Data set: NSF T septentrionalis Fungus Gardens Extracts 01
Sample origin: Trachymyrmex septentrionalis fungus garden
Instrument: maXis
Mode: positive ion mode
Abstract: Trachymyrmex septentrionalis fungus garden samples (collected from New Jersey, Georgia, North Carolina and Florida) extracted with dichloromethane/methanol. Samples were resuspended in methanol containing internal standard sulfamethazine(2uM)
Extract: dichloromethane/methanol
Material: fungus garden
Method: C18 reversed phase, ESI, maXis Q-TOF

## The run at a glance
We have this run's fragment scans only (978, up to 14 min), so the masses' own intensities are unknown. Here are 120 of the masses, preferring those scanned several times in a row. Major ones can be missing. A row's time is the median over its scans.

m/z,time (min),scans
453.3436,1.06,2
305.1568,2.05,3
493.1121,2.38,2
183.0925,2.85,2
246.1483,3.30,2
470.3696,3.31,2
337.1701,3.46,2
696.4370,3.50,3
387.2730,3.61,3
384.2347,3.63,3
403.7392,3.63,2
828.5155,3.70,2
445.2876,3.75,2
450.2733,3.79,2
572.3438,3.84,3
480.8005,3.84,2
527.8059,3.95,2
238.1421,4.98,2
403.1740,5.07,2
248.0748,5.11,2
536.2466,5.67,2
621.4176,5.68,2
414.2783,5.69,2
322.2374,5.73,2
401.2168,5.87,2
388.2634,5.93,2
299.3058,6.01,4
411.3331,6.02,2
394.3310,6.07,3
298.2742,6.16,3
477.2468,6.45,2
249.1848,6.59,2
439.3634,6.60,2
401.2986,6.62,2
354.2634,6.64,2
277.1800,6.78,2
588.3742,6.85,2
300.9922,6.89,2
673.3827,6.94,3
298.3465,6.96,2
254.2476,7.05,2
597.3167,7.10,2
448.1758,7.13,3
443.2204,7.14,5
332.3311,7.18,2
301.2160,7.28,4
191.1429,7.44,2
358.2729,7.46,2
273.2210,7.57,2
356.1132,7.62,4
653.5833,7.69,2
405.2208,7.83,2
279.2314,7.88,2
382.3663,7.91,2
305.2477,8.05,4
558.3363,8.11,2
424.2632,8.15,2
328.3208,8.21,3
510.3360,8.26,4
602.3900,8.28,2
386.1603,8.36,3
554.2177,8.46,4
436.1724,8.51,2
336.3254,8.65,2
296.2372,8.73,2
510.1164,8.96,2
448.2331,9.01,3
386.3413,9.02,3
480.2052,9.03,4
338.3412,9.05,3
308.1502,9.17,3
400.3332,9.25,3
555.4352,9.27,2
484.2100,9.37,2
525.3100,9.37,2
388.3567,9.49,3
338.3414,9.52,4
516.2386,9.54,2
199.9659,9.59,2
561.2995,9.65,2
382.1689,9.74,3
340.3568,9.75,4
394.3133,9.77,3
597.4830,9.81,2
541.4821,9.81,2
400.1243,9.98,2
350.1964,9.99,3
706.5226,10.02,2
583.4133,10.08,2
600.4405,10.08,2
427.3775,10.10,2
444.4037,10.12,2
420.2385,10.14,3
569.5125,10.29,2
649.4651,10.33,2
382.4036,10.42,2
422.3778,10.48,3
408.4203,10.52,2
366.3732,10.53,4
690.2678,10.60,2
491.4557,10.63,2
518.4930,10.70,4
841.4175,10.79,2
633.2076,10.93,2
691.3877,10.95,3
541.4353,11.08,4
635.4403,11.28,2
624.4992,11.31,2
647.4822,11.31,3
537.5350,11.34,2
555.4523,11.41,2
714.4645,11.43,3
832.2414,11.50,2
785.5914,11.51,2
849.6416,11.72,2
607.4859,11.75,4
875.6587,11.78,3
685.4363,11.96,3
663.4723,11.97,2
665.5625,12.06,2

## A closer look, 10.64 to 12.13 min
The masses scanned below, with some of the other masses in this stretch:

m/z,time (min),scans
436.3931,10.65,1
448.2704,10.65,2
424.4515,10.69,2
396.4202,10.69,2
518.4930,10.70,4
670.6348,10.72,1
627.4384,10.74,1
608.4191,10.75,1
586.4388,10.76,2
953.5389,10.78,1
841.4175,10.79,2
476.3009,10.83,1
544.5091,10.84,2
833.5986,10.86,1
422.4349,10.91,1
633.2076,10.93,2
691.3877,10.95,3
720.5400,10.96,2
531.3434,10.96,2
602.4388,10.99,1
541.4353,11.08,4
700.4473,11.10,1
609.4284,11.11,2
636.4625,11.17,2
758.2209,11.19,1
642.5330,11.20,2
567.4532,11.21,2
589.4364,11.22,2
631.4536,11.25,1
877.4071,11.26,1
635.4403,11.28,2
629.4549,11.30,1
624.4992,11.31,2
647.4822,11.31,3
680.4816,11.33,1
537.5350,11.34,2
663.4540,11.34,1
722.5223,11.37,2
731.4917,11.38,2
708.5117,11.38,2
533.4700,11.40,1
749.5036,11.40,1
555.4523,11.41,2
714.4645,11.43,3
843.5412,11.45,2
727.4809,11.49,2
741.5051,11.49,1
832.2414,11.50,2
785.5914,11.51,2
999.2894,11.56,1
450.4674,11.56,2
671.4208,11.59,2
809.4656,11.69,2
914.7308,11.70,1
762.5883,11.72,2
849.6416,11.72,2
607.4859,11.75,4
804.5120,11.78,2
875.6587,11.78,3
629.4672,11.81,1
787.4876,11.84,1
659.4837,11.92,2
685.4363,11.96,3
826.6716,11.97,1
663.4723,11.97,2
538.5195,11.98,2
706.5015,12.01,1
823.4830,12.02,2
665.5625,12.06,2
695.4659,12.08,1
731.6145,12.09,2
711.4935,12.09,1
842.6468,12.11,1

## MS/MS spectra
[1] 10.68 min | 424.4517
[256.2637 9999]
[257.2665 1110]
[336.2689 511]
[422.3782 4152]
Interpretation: Ion C28H58NO+, likely [M+H]+ of C28H57NO; structure open.
Structure candidates for C28H57NO [M+H]+, most likely first:
0.21 N-dodecylhexadecanamide, CCCCCCCCCCCCCCCC(=O)NCCCCCCCCCCCC
0.79 not listed
Peak assignments:
m/z 256.2637 C16H34NO+ loss of C12H24

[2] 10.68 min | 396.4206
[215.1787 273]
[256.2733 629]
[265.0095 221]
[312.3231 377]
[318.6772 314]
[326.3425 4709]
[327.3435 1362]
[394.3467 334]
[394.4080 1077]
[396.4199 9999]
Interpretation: Best ion formula, uncertain: C26H54NO+. A better scan would help confirm this.
Peak assignments:
m/z 326.3425 C21H44NO+ loss of C5H10
m/z 396.4199 C26H54NO+ (precursor)

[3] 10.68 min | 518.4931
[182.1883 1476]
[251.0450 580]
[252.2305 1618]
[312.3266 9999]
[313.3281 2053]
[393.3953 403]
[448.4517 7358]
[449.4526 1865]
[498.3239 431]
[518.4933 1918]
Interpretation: Best ion formula, uncertain: C34H64NO2+. A better scan would help confirm this.
Peak assignments:
m/z 312.3266 C20H42NO+
m/z 448.4517 C30H58NO+ loss of C4H6O
m/z 518.4933 C34H64NO2+ (precursor)

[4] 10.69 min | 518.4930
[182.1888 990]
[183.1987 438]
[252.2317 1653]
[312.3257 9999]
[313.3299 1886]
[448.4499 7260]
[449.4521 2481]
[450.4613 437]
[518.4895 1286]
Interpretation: Best ion formula, uncertain: C34H64NO2+. A better scan would help confirm this.
Peak assignments:
m/z 252.2317 C16H30NO+
m/z 312.3257 C20H42NO+
m/z 448.4499 C30H58NO+ loss of C4H6O
m/z 518.4895 C34H64NO2+ (precursor)

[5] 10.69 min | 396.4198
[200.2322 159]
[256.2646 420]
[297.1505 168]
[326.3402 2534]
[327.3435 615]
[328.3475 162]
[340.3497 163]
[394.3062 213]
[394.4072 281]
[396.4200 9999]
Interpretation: Best ion formula, uncertain: C26H54NO+. A better scan would help confirm this.
Structure candidates for C26H53NO [M+H]+, most likely first:
0.11 N-butyldocosanamide, CCCCCCCCCCCCCCCCCCCCCC(=O)NCCCC
0.06 N-tert-butyldocosanamide, CCCCCCCCCCCCCCCCCCCCCC(=O)NC(C)(C)C
0.06 N-(2-methylpropyl)docosanamide, CCCCCCCCCCCCCCCCCCCCCC(=O)NCC(C)C
0.03 N-octadecyloctanamide, CCCCCCCCCCCCCCCCCCNC(=O)CCCCCCC
0.74 not listed
Peak assignments:
m/z 326.3402 C21H44NO+ loss of C5H10
m/z 396.4200 C26H54NO+ (precursor)

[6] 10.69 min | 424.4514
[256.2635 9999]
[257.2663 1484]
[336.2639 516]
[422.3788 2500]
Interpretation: Ion C28H58NO+, likely [M+H]+ of C28H57NO; structure open.
Structure candidates for C28H57NO [M+H]+, most likely first:
0.21 N-dodecylhexadecanamide, CCCCCCCCCCCCCCCC(=O)NCCCCCCCCCCCC
0.79 not listed
Peak assignments:
m/z 256.2635 C16H34NO+ loss of C12H24

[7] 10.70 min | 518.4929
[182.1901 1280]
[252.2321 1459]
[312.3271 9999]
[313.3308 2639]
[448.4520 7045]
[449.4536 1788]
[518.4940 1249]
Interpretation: Best ion formula, uncertain: C34H64NO2+. A better scan would help confirm this.
Peak assignments:
m/z 182.1901 C12H24N+
m/z 252.2321 C16H30NO+
m/z 312.3271 C20H42NO+
m/z 448.4520 C30H58NO+ loss of C4H6O
m/z 518.4940 C34H64NO2+ (precursor)

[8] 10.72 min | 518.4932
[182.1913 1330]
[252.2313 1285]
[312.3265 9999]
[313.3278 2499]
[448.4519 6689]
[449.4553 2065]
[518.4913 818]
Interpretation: Best ion formula, uncertain: C34H64NO2+. A better scan would help confirm this.
Peak assignments:
m/z 252.2313 C16H30NO+
m/z 312.3265 C20H42NO+
m/z 448.4519 C30H58NO+ loss of C4H6O
m/z 518.4913 C34H64NO2+ (precursor)

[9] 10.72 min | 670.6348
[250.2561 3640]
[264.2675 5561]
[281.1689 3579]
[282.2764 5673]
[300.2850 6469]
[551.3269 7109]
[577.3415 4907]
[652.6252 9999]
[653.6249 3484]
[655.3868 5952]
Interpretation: Likely the lipid Cer 41:0;O4 (C41H83NO5, [M+H]+). Much of the strong signal is not assigned to this ion.

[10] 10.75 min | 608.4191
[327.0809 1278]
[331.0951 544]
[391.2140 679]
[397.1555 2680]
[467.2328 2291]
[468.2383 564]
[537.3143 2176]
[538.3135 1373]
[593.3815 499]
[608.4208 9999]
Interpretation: Best ion formula, uncertain: C36H60NNaO3P+. This ion alone may not settle the call.

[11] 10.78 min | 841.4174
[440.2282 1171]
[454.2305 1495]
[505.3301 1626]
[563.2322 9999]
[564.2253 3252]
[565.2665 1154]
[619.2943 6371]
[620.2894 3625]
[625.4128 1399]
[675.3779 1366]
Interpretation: Best ion formula, uncertain: C49H61O12+. A better scan would help confirm this.

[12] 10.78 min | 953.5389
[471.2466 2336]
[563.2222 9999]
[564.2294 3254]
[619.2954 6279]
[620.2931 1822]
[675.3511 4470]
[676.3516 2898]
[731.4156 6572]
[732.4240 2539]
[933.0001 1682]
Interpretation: Best ion formula, uncertain: C56H74N4NaO8+. This ion alone may not settle the call.
Peak assignments:
m/z 563.2222 C28H34N3NaO8+•
m/z 564.2294 C28H35N3NaO8+
m/z 676.3516 C43H47N3NaO3+

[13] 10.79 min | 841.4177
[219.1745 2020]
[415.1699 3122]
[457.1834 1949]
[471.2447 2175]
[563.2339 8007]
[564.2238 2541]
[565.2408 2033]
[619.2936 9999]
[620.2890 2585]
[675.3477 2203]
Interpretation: Best ion formula, uncertain: C49H61O12+. A better scan would help confirm this.

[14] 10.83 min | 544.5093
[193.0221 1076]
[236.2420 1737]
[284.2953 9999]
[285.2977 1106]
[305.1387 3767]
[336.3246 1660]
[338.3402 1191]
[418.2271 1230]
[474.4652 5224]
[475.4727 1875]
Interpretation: Best ion formula, uncertain: C36H66NO2+.
Peak assignments:
m/z 284.2953 C18H38NO+
m/z 336.3246 C22H42NO+
m/z 338.3402 C22H44NO+
m/z 474.4652 C32H60NO+ loss of C4H6O

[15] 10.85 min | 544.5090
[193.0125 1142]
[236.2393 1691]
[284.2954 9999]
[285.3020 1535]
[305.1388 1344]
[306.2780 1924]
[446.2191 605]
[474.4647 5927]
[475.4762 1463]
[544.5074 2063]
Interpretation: Best ion formula, uncertain: C36H66NO2+.
Peak assignments:
m/z 284.2954 C18H38NO+
m/z 306.2780 C20H36NO+
m/z 474.4647 C32H60NO+ loss of C4H6O
m/z 544.5074 C36H66NO2+ (precursor)

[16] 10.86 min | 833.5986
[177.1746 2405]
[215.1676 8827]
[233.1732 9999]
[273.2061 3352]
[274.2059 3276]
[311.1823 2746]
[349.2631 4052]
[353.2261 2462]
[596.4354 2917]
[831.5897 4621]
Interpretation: Best ion formula, uncertain: C44H86N2O10P+. This ion alone may not settle the call.

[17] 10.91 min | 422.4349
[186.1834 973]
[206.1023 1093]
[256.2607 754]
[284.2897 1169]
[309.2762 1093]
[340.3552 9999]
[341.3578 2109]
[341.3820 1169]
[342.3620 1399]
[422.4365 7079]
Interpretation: Best ion formula, uncertain: C28H56NO+. A better scan would help confirm this.

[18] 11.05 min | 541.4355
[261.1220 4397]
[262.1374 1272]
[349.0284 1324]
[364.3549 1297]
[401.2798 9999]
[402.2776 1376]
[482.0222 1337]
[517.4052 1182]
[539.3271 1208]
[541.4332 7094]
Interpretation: Best ion formula, uncertain: C30H63NaO4P+. A better scan would help confirm this.
Peak assignments:
m/z 261.1220 C10H23NaO4P+
m/z 401.2798 C20H43NaO4P+ loss of C10H20
m/z 541.4332 C30H63NaO4P+ (precursor)

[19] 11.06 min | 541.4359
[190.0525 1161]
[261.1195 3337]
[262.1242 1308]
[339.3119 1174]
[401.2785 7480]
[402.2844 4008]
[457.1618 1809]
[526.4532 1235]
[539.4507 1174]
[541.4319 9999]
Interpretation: Best ion formula, uncertain: C30H63NaO4P+. A better scan would help confirm this.

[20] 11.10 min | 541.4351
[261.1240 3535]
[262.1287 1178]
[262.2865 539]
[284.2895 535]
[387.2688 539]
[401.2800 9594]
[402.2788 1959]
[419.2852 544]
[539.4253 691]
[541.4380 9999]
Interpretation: Best ion formula, uncertain: C30H63NaO4P+. A better scan would help confirm this.
Peak assignments:
m/z 401.2800 C20H43NaO4P+ loss of C10H20
m/z 541.4380 C30H63NaO4P+ (precursor)

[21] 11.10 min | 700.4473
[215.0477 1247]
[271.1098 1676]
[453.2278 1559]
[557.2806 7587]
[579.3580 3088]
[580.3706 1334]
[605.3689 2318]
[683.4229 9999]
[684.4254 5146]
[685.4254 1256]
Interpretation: Precursor loses NH3 to 683.4229. Ranked ion formulas (unconfirmed): C46H58N3O3+, score 0.25.

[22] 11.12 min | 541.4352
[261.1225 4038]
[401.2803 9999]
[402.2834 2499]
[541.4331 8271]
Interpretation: Best ion formula, uncertain: C30H63NaO4P+. A better scan would help confirm this.
Peak assignments:
m/z 261.1225 C10H23NaO4P+
m/z 401.2803 C20H43NaO4P+ loss of C10H20
m/z 541.4331 C30H63NaO4P+ (precursor)

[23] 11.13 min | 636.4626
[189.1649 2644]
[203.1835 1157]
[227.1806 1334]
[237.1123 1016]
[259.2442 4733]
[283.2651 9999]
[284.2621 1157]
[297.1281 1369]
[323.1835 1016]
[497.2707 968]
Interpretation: Best ion formula, uncertain: C40H62NO5+. A better scan would help confirm this.

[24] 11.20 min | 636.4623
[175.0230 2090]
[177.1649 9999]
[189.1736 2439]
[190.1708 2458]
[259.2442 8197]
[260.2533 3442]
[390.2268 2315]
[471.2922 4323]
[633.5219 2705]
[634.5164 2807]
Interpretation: Best ion formula, uncertain: C40H62NO5+. A better scan would help confirm this. Much of the strong signal is not assigned to this ion.

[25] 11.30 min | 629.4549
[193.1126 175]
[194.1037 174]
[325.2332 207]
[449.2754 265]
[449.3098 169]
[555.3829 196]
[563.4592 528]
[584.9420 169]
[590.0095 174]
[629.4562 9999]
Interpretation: Best ion formula, uncertain: C40H62NaO4+. This ion alone may not settle the call.

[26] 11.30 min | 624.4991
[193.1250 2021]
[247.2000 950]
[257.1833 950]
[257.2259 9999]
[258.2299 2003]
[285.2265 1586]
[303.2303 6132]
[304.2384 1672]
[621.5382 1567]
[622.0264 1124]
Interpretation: Best ion formula, uncertain: C40H66NO4+.
Peak assignments:
m/z 257.2259 C19H29+
m/z 303.2303 C20H31O2+
m/z 304.2384 C20H32O2+•

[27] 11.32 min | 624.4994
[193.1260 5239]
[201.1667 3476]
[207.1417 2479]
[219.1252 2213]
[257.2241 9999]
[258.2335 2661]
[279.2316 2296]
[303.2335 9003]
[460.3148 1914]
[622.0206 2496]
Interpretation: Best ion formula, uncertain: C40H66NO4+. A better scan would help confirm this.

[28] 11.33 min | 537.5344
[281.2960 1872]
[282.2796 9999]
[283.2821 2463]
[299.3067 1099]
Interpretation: [M+H]+ of C34H68N2O2; a weak lead is N-[2-(hexadecanoylamino)ethyl]hexadecanamide, CCCCCCCCCCCCCCCC(=O)NCCNC(=O)CCCCCCCCCCCCCCC or something close to it. Class: Fatty Acyls.
Peak assignments:
m/z 281.2960 C18H37N2+
m/z 282.2796 C18H36NO+
m/z 299.3067 C18H39N2O+

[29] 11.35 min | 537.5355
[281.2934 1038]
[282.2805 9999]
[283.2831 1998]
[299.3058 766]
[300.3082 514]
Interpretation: Composition C34H69N2O2+; not identified further. A better scan would help confirm this.

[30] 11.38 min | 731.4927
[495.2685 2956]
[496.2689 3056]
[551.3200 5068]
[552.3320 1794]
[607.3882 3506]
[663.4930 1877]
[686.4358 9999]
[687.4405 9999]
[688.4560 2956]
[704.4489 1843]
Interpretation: Precursor loses C2H7N to 686.4358.

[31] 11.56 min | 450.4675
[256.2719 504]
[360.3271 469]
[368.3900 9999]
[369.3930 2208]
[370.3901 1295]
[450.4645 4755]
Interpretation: Ion C30H60NO+, likely [M+H]+ of C30H59NO; structure open. Class: Fatty Acyls.
Peak assignments:
m/z 368.3900 C24H50NO+ loss of C6H10
m/z 450.4645 C30H60NO+ (precursor)

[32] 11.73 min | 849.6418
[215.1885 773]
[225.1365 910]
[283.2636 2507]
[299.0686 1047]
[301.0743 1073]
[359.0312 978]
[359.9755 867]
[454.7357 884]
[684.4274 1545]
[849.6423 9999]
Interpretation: Best ion formula, uncertain: C48H90NaO10+. This ion alone may not settle the call.

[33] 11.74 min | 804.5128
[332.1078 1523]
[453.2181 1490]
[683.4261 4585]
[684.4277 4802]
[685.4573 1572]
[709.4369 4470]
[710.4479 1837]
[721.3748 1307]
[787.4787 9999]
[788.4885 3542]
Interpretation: Best ion formula, uncertain: C41H74NO14+. This ion alone may not settle the call.
Peak assignments:
m/z 332.1078 C24H14NO+
m/z 683.4261 C36H61NO11+•
m/z 709.4369 C35H65O14+ loss of C6H9N
m/z 710.4479 C38H64NO11+
m/z 788.4885 C41H72O14+•

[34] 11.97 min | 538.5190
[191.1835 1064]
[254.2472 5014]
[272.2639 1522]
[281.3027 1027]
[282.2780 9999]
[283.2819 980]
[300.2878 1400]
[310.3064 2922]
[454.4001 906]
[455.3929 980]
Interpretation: Tentatively the lipid Cer 34:1;O2 (C34H67NO3, [M+H]+).
Peak assignments:
m/z 254.2472 C16H32NO+
m/z 282.2780 C18H36NO+

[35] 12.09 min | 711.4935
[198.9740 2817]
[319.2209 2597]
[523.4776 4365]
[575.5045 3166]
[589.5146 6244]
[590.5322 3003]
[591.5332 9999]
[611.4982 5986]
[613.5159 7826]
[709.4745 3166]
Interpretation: Likely the lipid PA 35:1 (C38H73O8P, [M+Na]+).
Peak assignments:
m/z 575.5045 C37H67O4+
m/z 589.5146 C36H70NaO4+ loss of C2H3O4P
m/z 591.5332 C36H72NaO4+ loss of C2HO4P
m/z 613.5159 C38H70NaO4+ loss of H3PO4

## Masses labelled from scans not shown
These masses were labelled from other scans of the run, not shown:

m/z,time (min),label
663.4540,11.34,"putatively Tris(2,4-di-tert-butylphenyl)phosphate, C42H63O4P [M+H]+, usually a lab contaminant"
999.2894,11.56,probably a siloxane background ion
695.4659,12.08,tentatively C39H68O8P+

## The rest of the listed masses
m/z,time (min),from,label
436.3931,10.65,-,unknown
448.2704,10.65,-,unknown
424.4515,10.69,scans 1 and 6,probably C28H57NO [M+H]+
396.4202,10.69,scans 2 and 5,tentatively C26H54NO+
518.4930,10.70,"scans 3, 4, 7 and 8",tentatively C34H64NO2+
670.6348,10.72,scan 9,"likely Cer 41:0;O4, C41H83NO5 [M+H]+ (the spectrum may be mixed)"
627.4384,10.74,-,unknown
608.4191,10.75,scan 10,tentatively C36H60NNaO3P+
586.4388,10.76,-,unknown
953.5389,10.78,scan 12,tentatively C56H74N4NaO8+
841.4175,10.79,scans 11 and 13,tentatively C49H61O12+
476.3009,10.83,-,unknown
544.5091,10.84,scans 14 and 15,tentatively C36H66NO2+
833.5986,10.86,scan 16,tentatively C44H86N2O10P+
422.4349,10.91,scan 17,tentatively C28H56NO+
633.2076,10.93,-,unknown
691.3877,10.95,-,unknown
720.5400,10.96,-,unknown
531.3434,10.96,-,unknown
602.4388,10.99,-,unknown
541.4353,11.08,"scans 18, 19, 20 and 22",tentatively C30H63NaO4P+
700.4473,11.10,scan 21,unknown
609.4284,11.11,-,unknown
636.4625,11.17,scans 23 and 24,tentatively C40H62NO5+
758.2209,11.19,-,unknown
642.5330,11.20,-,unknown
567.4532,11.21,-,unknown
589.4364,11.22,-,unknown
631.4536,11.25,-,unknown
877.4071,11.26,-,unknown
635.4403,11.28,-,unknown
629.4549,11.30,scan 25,tentatively C40H62NaO4+
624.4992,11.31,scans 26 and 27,tentatively C40H66NO4+
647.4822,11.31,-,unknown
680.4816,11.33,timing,"probably [M+NH4]+ of the molecule that gives 663.4540 (putatively Tris(2,4-di-tert-butylphenyl)phosphate), usually a lab contaminant"
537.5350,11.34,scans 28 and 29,"tentatively N-[2-(hexadecanoylamino)ethyl]hexadecanamide or an isomer, C34H68N2O2 [M+H]+, usually a lab contaminant"
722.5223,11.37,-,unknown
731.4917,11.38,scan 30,unknown
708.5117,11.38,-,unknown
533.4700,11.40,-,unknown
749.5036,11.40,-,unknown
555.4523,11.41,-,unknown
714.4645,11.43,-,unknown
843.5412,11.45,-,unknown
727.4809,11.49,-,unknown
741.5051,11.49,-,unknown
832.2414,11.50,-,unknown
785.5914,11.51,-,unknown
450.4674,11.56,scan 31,probably C30H59NO [M+H]+
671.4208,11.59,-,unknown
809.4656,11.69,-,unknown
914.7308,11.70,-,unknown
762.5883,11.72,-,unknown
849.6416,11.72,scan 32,tentatively C48H90NaO10+
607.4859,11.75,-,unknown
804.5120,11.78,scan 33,tentatively C41H74NO14+
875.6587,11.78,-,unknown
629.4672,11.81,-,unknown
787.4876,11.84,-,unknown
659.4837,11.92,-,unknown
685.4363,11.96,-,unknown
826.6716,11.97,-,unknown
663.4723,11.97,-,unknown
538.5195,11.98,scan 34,"tentatively Cer 34:1;O2, C34H67NO3 [M+H]+"
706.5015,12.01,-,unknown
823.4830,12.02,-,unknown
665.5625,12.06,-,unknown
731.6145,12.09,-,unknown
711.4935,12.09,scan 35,"likely PA 35:1, C38H73O8P [M+Na]+"
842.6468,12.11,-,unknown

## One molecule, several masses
- At 11.34 min, 2 masses probably come from one molecule, putatively Tris(2,4-di-tert-butylphenyl)phosphate (C42H63O4P), usually a lab contaminant: 663.4540 [M+H]+ and 680.4816 [M+NH4]+.